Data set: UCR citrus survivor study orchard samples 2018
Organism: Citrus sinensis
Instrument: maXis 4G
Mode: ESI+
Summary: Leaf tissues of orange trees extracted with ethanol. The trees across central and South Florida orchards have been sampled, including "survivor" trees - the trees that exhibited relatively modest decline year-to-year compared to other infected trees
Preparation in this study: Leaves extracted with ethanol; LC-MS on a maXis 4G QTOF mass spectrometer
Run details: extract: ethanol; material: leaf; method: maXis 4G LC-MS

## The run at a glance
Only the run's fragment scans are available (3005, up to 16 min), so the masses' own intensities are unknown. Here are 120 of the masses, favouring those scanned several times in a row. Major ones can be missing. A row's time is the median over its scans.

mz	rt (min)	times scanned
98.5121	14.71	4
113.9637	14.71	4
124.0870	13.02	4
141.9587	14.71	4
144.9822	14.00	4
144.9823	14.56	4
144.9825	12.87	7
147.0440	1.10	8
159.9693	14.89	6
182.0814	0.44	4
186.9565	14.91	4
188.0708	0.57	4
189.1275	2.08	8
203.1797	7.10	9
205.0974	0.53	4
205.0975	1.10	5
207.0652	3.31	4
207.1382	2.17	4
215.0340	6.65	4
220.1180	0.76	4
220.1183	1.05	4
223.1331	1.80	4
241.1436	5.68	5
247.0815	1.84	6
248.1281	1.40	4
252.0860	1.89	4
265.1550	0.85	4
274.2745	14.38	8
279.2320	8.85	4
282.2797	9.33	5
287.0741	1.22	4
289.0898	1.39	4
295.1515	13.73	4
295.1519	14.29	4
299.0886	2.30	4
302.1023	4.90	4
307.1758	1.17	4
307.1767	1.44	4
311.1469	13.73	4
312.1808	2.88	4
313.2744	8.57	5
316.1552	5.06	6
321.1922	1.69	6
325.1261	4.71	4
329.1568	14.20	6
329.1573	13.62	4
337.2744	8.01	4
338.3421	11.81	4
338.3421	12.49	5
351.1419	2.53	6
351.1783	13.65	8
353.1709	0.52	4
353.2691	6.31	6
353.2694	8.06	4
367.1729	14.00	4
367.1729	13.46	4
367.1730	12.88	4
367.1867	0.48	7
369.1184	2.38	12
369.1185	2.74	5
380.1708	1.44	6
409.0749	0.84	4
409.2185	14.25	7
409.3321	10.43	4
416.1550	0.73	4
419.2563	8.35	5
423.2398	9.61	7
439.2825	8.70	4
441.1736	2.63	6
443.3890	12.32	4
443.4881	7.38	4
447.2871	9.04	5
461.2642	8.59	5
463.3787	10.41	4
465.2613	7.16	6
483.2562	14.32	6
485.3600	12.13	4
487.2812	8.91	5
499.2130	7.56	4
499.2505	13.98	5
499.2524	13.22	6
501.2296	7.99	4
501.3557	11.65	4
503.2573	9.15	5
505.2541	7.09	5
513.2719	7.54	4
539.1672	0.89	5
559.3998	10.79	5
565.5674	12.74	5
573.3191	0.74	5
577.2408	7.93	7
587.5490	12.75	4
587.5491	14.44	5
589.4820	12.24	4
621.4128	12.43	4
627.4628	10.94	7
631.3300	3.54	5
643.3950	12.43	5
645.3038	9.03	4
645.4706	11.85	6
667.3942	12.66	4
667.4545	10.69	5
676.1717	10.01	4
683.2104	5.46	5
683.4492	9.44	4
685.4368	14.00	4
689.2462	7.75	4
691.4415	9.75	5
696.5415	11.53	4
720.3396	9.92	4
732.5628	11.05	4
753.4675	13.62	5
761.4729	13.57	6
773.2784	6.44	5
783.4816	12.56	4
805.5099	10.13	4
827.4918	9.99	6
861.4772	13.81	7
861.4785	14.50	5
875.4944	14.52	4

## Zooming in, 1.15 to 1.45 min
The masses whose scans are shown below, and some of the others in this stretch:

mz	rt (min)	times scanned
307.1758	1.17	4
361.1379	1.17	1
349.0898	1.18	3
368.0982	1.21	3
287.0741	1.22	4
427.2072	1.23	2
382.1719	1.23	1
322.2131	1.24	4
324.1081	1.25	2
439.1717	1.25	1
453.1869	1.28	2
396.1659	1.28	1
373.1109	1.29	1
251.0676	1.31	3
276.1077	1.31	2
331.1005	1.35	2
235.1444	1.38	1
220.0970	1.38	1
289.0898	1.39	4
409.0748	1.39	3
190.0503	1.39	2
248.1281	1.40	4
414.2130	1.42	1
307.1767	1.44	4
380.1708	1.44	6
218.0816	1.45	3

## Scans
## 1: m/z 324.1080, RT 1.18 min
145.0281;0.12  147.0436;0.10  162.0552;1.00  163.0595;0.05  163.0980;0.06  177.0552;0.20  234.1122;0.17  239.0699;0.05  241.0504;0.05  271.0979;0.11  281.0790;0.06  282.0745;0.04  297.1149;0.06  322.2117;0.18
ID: Likely formula C15H17NO7 ([M+H]+, ion C15H18NO7+). Confidence 0.79.
Possible structures for C15H17NO7 [M+H]+ (probability): 0.07 OCC1OC(Oc2cc(O)c3ncccc3c2)C(O)C(O)C1O; 0.04 OCC1OC(Oc2cc(O)nc3ccccc23)C(O)C(O)C1O (in silico); 0.89 other
Peak formulas, by exact mass: 241.0504: C14H9O4+; 234.1122: C13H16NO3+; 177.0552: C10H9O3+; 162.0552: C9H8NO2+; 147.0436: C9H7O2+; 145.0281: C9H5O2+

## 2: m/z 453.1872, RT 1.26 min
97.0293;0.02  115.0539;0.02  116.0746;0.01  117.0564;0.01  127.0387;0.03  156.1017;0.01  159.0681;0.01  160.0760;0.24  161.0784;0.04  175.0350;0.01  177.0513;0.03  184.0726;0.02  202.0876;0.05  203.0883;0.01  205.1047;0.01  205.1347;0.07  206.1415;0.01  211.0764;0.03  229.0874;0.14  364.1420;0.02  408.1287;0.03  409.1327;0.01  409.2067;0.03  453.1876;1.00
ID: Tentative composition C24H30NaO7+. This scan alone may not settle the call.

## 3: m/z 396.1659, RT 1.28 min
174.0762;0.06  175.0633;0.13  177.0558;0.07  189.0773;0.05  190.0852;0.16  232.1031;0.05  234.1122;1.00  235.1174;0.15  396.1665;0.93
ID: Likely formula C19H25NO8 ([M+H]+, ion C19H26NO8+). Confidence 0.86.
Possible structures for C19H25NO8 [M+H]+ (probability): 0.12 CC(O)Cc1cc(=O)c2cc(OC3OC(CO)C(O)C(O)C3O)ccc2n1C (in silico); 0.88 other
Peak formulas, by exact mass: 396.1665: C19H26NO8+ (precursor); 234.1122: C13H16NO3+; 175.0633: C10H9NO2+•; 174.0762: C7H12NO4+

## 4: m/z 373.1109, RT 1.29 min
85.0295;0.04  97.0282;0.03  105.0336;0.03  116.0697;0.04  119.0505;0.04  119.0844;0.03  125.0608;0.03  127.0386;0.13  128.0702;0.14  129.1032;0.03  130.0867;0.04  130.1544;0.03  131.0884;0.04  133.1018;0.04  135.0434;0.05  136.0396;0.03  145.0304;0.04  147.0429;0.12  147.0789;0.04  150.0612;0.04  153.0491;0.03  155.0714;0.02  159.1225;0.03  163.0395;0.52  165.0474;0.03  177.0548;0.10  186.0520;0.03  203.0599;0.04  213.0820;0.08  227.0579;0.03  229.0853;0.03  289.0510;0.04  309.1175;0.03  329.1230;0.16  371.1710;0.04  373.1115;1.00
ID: Tentative composition C14H22NaO10+. This scan alone may not settle the call. Confidence 0.81.
Peak formulas, by exact mass: 373.1115: C14H22NaO10+ (precursor); 309.1175: C12H21O9+; 177.0548: C10H9O3+; 163.0395: C9H7O3+; 147.0789: C8H12NaO+; 135.0434: C8H7O2+; 133.1018: C10H13+; 127.0386: C6H7O3+; 105.0336: C7H5O+; 97.0282: C5H5O2+

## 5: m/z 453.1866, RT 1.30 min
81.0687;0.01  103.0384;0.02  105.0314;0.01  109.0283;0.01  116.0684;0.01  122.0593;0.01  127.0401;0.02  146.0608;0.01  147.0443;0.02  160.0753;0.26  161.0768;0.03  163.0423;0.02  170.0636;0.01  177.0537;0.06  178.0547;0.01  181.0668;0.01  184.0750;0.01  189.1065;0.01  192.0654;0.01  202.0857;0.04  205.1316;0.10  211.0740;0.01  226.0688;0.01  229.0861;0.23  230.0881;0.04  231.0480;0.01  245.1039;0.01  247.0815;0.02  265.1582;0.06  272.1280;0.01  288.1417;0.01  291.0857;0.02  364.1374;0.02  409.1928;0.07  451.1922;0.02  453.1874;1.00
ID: Likely formula C21H28N2O9 ([M+H]+, ion C21H29N2O9+). Confidence 0.87.
Possible structures for C21H28N2O9 [M+H]+ (probability): 0.12 CN(C)CCc1c[nH]c2ccc(OC3OC(COC(=O)CC(=O)O)C(O)C(O)C3O)cc12 (in silico); 0.06 CN(C)CCc1c[nH]c2cccc(OC3OC(COC(=O)CC(=O)O)C(O)C(O)C3O)c12 (in silico); 0.82 other
Peak formulas, by exact mass: 453.1874: C21H29N2O9+ (precursor); 291.0857: C15H15O6+; 272.1280: C16H18NO3+; 265.1582: C19H21O+; 247.0815: C10H15O7+; 229.0861: C14H13O3+; 202.0857: C12H12NO2+; 192.0654: C10H10NO3+; 184.0750: C12H10NO+; 177.0537: C10H9O3+; 160.0753: C10H10NO+; 147.0443: C9H7O2+; 146.0608: C9H8NO+; 122.0593: C7H8NO+; 109.0283: C6H5O2+; 103.0384: C4H7O3+

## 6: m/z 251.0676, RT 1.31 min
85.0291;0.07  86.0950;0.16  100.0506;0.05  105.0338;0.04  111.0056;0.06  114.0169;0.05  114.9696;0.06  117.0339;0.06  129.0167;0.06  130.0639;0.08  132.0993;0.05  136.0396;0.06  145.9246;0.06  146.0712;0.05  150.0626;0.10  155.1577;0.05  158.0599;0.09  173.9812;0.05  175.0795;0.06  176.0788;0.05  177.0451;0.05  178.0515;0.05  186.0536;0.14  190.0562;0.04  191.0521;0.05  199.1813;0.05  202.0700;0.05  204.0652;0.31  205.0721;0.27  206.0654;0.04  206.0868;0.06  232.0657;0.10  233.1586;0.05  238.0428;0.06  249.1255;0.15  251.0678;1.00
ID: By mass alone: 146.0712 C8H8N3+.

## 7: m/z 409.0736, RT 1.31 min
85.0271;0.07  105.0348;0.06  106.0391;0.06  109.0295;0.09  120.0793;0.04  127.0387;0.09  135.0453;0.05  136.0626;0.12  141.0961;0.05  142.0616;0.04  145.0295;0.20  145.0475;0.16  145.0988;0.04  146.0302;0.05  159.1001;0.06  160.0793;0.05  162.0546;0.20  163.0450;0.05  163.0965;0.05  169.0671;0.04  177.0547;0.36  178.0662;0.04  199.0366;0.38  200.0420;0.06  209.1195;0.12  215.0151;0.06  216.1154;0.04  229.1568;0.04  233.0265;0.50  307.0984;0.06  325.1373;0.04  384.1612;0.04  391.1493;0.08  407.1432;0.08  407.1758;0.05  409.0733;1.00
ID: Likely formula C16H18O11 ([M+Na]+, ion C16H18NaO11+). This scan alone may not settle the call. Confidence 0.73.
Possible structures for C16H18O11 [M+Na]+ (probability): 0.15 O-Feruloylgalactaric acid, COc1cc(C=CC(=O)OC(C(=O)O)C(O)C(O)C(O)C(=O)O)ccc1O; 0.85 other
Peak formulas, by exact mass: 409.0733: C16H18NaO11+ (precursor); 233.0265: C6H10NaO8+; 199.0366: C10H8NaO3+; 177.0547: C10H9O3+; 145.0475: C4H10NaO4+; 127.0387: C6H7O3+

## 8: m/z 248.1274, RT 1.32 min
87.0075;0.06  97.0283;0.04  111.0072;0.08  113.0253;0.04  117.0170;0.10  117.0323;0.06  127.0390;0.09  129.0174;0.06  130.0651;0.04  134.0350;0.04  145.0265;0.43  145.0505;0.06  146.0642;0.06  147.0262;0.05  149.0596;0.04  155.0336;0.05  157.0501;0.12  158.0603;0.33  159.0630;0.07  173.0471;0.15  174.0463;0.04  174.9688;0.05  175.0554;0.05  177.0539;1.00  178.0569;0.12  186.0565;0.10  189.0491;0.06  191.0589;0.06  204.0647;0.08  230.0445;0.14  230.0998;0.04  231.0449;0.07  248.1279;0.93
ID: Tentative composition C14H18NO3+. This scan alone may not settle the call. Confidence 0.86.
Possible structures for C14H17NO3 [M+H]+ (probability): 0.39 COc1cc(C=CC(=O)N2CCCC2)ccc1O; 0.61 other
Peak formulas, by exact mass: 248.1279: C14H18NO3+ (precursor); 204.0647: C11H10NO3+; 177.0539: C10H9O3+; 173.0471: C10H7NO2+•; 158.0603: C10H8NO+; 149.0596: C9H9O2+; 130.0651: C9H8N+; 127.0390: C6H7O3+; 111.0072: C5H3O3+; 97.0283: C5H5O2+; 87.0075: C3H3O3+

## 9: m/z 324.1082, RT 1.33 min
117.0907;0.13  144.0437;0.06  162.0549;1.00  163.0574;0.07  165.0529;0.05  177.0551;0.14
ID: Likely formula C15H17NO7 ([M+H]+, ion C15H18NO7+). Confidence 0.71.
Peak formulas, by exact mass: 177.0551: C10H9O3+; 162.0549: C9H8NO2+; 144.0437: C9H6NO+; 117.0907: C6H13O2+

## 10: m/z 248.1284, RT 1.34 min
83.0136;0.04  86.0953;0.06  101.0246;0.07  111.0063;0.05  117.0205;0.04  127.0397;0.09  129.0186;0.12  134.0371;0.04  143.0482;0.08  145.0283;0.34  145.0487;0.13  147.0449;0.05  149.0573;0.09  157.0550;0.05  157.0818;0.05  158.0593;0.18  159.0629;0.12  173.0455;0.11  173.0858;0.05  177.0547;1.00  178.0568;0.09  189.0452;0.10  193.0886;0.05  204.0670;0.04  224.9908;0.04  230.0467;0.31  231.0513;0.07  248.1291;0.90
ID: Likely formula C14H17NO3 ([M+H]+, ion C14H18NO3+). Confidence 0.82.
Peak formulas, by exact mass: 248.1291: C14H18NO3+ (precursor); 177.0547: C10H9O3+; 158.0593: C10H8NO+; 147.0449: C9H7O2+; 145.0283: C9H5O2+; 143.0482: C10H7O+; 127.0397: C6H7O3+; 83.0136: C4H3O2+

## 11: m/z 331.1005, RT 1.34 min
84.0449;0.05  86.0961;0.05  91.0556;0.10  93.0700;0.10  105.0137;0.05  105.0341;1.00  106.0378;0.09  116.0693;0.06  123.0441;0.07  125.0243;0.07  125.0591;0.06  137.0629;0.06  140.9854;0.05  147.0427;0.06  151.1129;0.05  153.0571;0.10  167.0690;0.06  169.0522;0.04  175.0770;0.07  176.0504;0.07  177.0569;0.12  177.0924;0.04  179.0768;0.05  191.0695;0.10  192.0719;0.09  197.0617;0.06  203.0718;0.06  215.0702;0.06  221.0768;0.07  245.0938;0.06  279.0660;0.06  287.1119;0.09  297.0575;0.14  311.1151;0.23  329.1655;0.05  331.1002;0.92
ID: Likely formula C12H20O9 ([M+Na]+, ion C12H20NaO9+). This scan alone may not settle the call. Confidence 0.73.
Peak formulas, by exact mass: 331.1002: C12H20NaO9+ (precursor); 191.0695: C11H11O3+; 125.0591: C7H9O2+; 125.0243: C6H5O3+; 123.0441: C7H7O2+; 105.0341: C7H5O+; 93.0700: C7H9+

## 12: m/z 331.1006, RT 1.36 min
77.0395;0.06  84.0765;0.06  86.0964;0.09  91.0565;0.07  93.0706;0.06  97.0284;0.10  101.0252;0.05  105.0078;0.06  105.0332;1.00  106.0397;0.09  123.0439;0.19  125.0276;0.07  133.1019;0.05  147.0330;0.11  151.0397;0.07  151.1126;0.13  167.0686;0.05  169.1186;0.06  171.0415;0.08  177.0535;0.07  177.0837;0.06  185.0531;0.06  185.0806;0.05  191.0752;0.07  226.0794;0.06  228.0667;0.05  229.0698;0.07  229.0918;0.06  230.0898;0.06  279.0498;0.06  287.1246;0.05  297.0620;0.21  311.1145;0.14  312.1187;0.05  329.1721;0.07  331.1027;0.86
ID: By mass alone: 123.0439 C7H7O2+, 106.0397 C5H4N3+, 97.0284 C5H5O2+, 86.0964 C5H12N+.

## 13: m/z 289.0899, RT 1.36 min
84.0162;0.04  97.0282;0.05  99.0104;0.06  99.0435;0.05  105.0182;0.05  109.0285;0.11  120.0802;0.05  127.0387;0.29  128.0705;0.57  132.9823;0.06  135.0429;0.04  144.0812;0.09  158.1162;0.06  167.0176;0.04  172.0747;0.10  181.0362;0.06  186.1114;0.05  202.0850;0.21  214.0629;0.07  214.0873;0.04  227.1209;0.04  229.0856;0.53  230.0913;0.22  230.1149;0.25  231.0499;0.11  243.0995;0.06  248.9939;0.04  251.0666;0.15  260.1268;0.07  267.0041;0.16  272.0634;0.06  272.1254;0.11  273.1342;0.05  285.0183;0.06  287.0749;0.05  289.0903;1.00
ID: Precursor loses NH3 to 272.0634. By mass alone: 128.0705 C6H10NO2+, 127.0387 C6H7O3+, 109.0285 C6H5O2+, 105.0182 C3H5O4+, 97.0282 C5H5O2+.

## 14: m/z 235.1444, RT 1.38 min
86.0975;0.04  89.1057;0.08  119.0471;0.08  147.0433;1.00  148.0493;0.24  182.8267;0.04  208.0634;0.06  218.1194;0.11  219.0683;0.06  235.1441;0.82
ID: Likely formula C13H18N2O2 ([M+H]+, ion C13H19N2O2+). Confidence 0.79.
Possible structures for C13H18N2O2 [M+H]+ (probability): 0.14 Coumaroyl putrescin, NCCCCNC(=O)C=Cc1ccc(O)cc1; 0.06 N-(4-aminobutyl)-3-(3-hydroxyphenyl)prop-2-enamide, NCCCCNC(=O)C=Cc1cccc(O)c1; 0.05 N-(4-aminobutyl)-2,3-dihydro-1-benzofuran-5-carboxamide, NCCCCNC(=O)c1ccc2c(c1)CCO2; 0.75 other
Peak formulas, by exact mass: 235.1441: C13H19N2O2+ (precursor); 147.0433: C9H7O2+

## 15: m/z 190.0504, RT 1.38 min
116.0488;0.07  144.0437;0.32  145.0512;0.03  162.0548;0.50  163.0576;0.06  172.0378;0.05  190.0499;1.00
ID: [M+H]+ of C10H7NO3, probably Kynurenic acid, O=C(O)c1cc(=O)c2ccccc2[nH]1. Confidence 0.74. Likely class: Quinolines and derivatives. This scan alone may not settle the call.
Possible structures for C10H7NO3 [M+H]+ (probability): 0.74 Kynurenic acid, O=C(O)c1cc(=O)c2ccccc2[nH]1; 0.05 8-hydroxy-2-quinolinecarboxylic acid, O=C(O)c1ccc2cccc(O)c2n1; 0.21 other
Peak formulas, by exact mass: 190.0499: C10H8NO3+ (precursor); 162.0548: C9H8NO2+; 144.0437: C9H6NO+; 116.0488: C8H6N+

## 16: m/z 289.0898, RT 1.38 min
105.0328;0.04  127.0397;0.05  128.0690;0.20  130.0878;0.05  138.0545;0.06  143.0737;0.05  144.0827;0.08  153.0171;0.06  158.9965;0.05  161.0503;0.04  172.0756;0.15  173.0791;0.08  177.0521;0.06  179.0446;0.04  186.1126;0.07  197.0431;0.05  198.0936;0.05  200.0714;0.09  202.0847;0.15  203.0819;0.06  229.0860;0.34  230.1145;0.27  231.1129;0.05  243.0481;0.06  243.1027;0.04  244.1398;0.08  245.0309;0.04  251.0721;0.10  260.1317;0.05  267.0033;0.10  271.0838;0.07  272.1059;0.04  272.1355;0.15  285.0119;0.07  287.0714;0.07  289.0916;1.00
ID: Precursor loses C2H6O to 243.0481. By mass alone: 138.0545 C7H8NO2+.

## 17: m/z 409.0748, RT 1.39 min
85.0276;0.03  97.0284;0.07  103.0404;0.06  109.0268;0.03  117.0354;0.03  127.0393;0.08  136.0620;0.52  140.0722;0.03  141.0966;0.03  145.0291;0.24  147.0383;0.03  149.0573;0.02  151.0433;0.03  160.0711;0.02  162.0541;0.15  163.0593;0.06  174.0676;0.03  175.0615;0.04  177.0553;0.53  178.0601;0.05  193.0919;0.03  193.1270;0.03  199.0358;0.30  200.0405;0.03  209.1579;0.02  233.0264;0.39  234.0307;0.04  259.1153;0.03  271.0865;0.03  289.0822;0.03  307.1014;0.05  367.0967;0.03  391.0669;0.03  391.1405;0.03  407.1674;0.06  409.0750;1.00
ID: Likely formula C16H18O11 ([M+Na]+, ion C16H18NaO11+). Confidence 0.81. Likely class: Organooxygen compounds.
Possible structures for C16H18O11 [M+Na]+ (probability): 0.19 O-Feruloylgalactaric acid, COc1cc(C=CC(=O)OC(C(=O)O)C(O)C(O)C(O)C(=O)O)ccc1O; 0.81 other
Peak formulas, by exact mass: 409.0750: C16H18NaO11+ (precursor); 233.0264: C6H10NaO8+; 199.0358: C10H8NaO3+; 177.0553: C10H9O3+; 149.0573: C7H10NaO2+; 145.0291: C9H5O2+; 127.0393: C6H7O3+; 109.0268: C4H6NaO2+; 97.0284: C5H5O2+; 85.0276: C4H5O2+

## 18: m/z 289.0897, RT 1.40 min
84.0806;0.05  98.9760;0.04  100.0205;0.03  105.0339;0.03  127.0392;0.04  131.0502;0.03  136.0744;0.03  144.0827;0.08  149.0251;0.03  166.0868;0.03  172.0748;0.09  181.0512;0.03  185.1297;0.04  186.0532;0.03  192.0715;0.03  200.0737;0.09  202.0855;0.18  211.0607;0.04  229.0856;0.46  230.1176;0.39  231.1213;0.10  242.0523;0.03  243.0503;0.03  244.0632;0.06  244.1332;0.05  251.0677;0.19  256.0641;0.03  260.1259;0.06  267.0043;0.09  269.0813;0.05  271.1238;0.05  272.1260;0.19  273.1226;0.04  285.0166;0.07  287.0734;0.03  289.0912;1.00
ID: By mass alone: 166.0868 C9H12NO2+, 127.0392 C6H7O3+, 84.0806 C5H10N+.

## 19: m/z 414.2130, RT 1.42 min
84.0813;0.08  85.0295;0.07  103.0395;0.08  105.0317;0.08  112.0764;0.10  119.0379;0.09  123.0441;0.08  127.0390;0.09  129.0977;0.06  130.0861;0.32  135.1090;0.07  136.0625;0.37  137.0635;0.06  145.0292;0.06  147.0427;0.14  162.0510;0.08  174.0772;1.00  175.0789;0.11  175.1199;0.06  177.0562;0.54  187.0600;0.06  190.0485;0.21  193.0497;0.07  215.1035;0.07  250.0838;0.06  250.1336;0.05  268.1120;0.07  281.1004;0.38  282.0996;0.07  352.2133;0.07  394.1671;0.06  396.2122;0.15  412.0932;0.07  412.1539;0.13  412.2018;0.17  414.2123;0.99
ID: By mass alone: 174.0772 C8H8N5+, 130.0861 C6H12NO2+, 127.0390 C6H7O3+, 123.0441 C7H7O2+, 103.0395 C4H7O3+, 84.0813 C5H10N+.

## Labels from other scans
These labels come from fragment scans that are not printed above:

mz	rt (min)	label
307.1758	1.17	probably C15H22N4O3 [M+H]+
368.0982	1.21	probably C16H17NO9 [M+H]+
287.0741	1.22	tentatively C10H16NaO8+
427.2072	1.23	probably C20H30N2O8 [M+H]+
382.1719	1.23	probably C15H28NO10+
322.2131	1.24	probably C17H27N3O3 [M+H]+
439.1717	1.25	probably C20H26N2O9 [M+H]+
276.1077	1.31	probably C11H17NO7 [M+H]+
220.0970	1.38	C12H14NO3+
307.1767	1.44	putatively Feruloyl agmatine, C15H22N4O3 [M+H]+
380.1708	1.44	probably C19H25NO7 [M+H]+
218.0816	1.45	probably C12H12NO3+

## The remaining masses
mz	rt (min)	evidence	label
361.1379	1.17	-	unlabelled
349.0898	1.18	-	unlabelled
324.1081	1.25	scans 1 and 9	probably C15H17NO7 [M+H]+
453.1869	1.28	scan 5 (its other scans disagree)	probably C21H28N2O9 [M+H]+
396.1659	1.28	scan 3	probably C19H25NO8 [M+H]+
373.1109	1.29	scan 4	tentatively C14H22NaO10+
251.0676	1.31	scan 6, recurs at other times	unlabelled (perhaps background, or a peak's tail)
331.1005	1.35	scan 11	probably C12H20O9 [M+Na]+
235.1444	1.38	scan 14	probably C13H18N2O2 [M+H]+
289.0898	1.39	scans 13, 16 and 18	unlabelled
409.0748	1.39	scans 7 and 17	probably C16H18O11 [M+Na]+
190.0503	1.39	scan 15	likely Kynurenic acid, C10H7NO3 [M+H]+
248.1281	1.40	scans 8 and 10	probably C14H17NO3 [M+H]+
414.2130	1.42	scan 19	unlabelled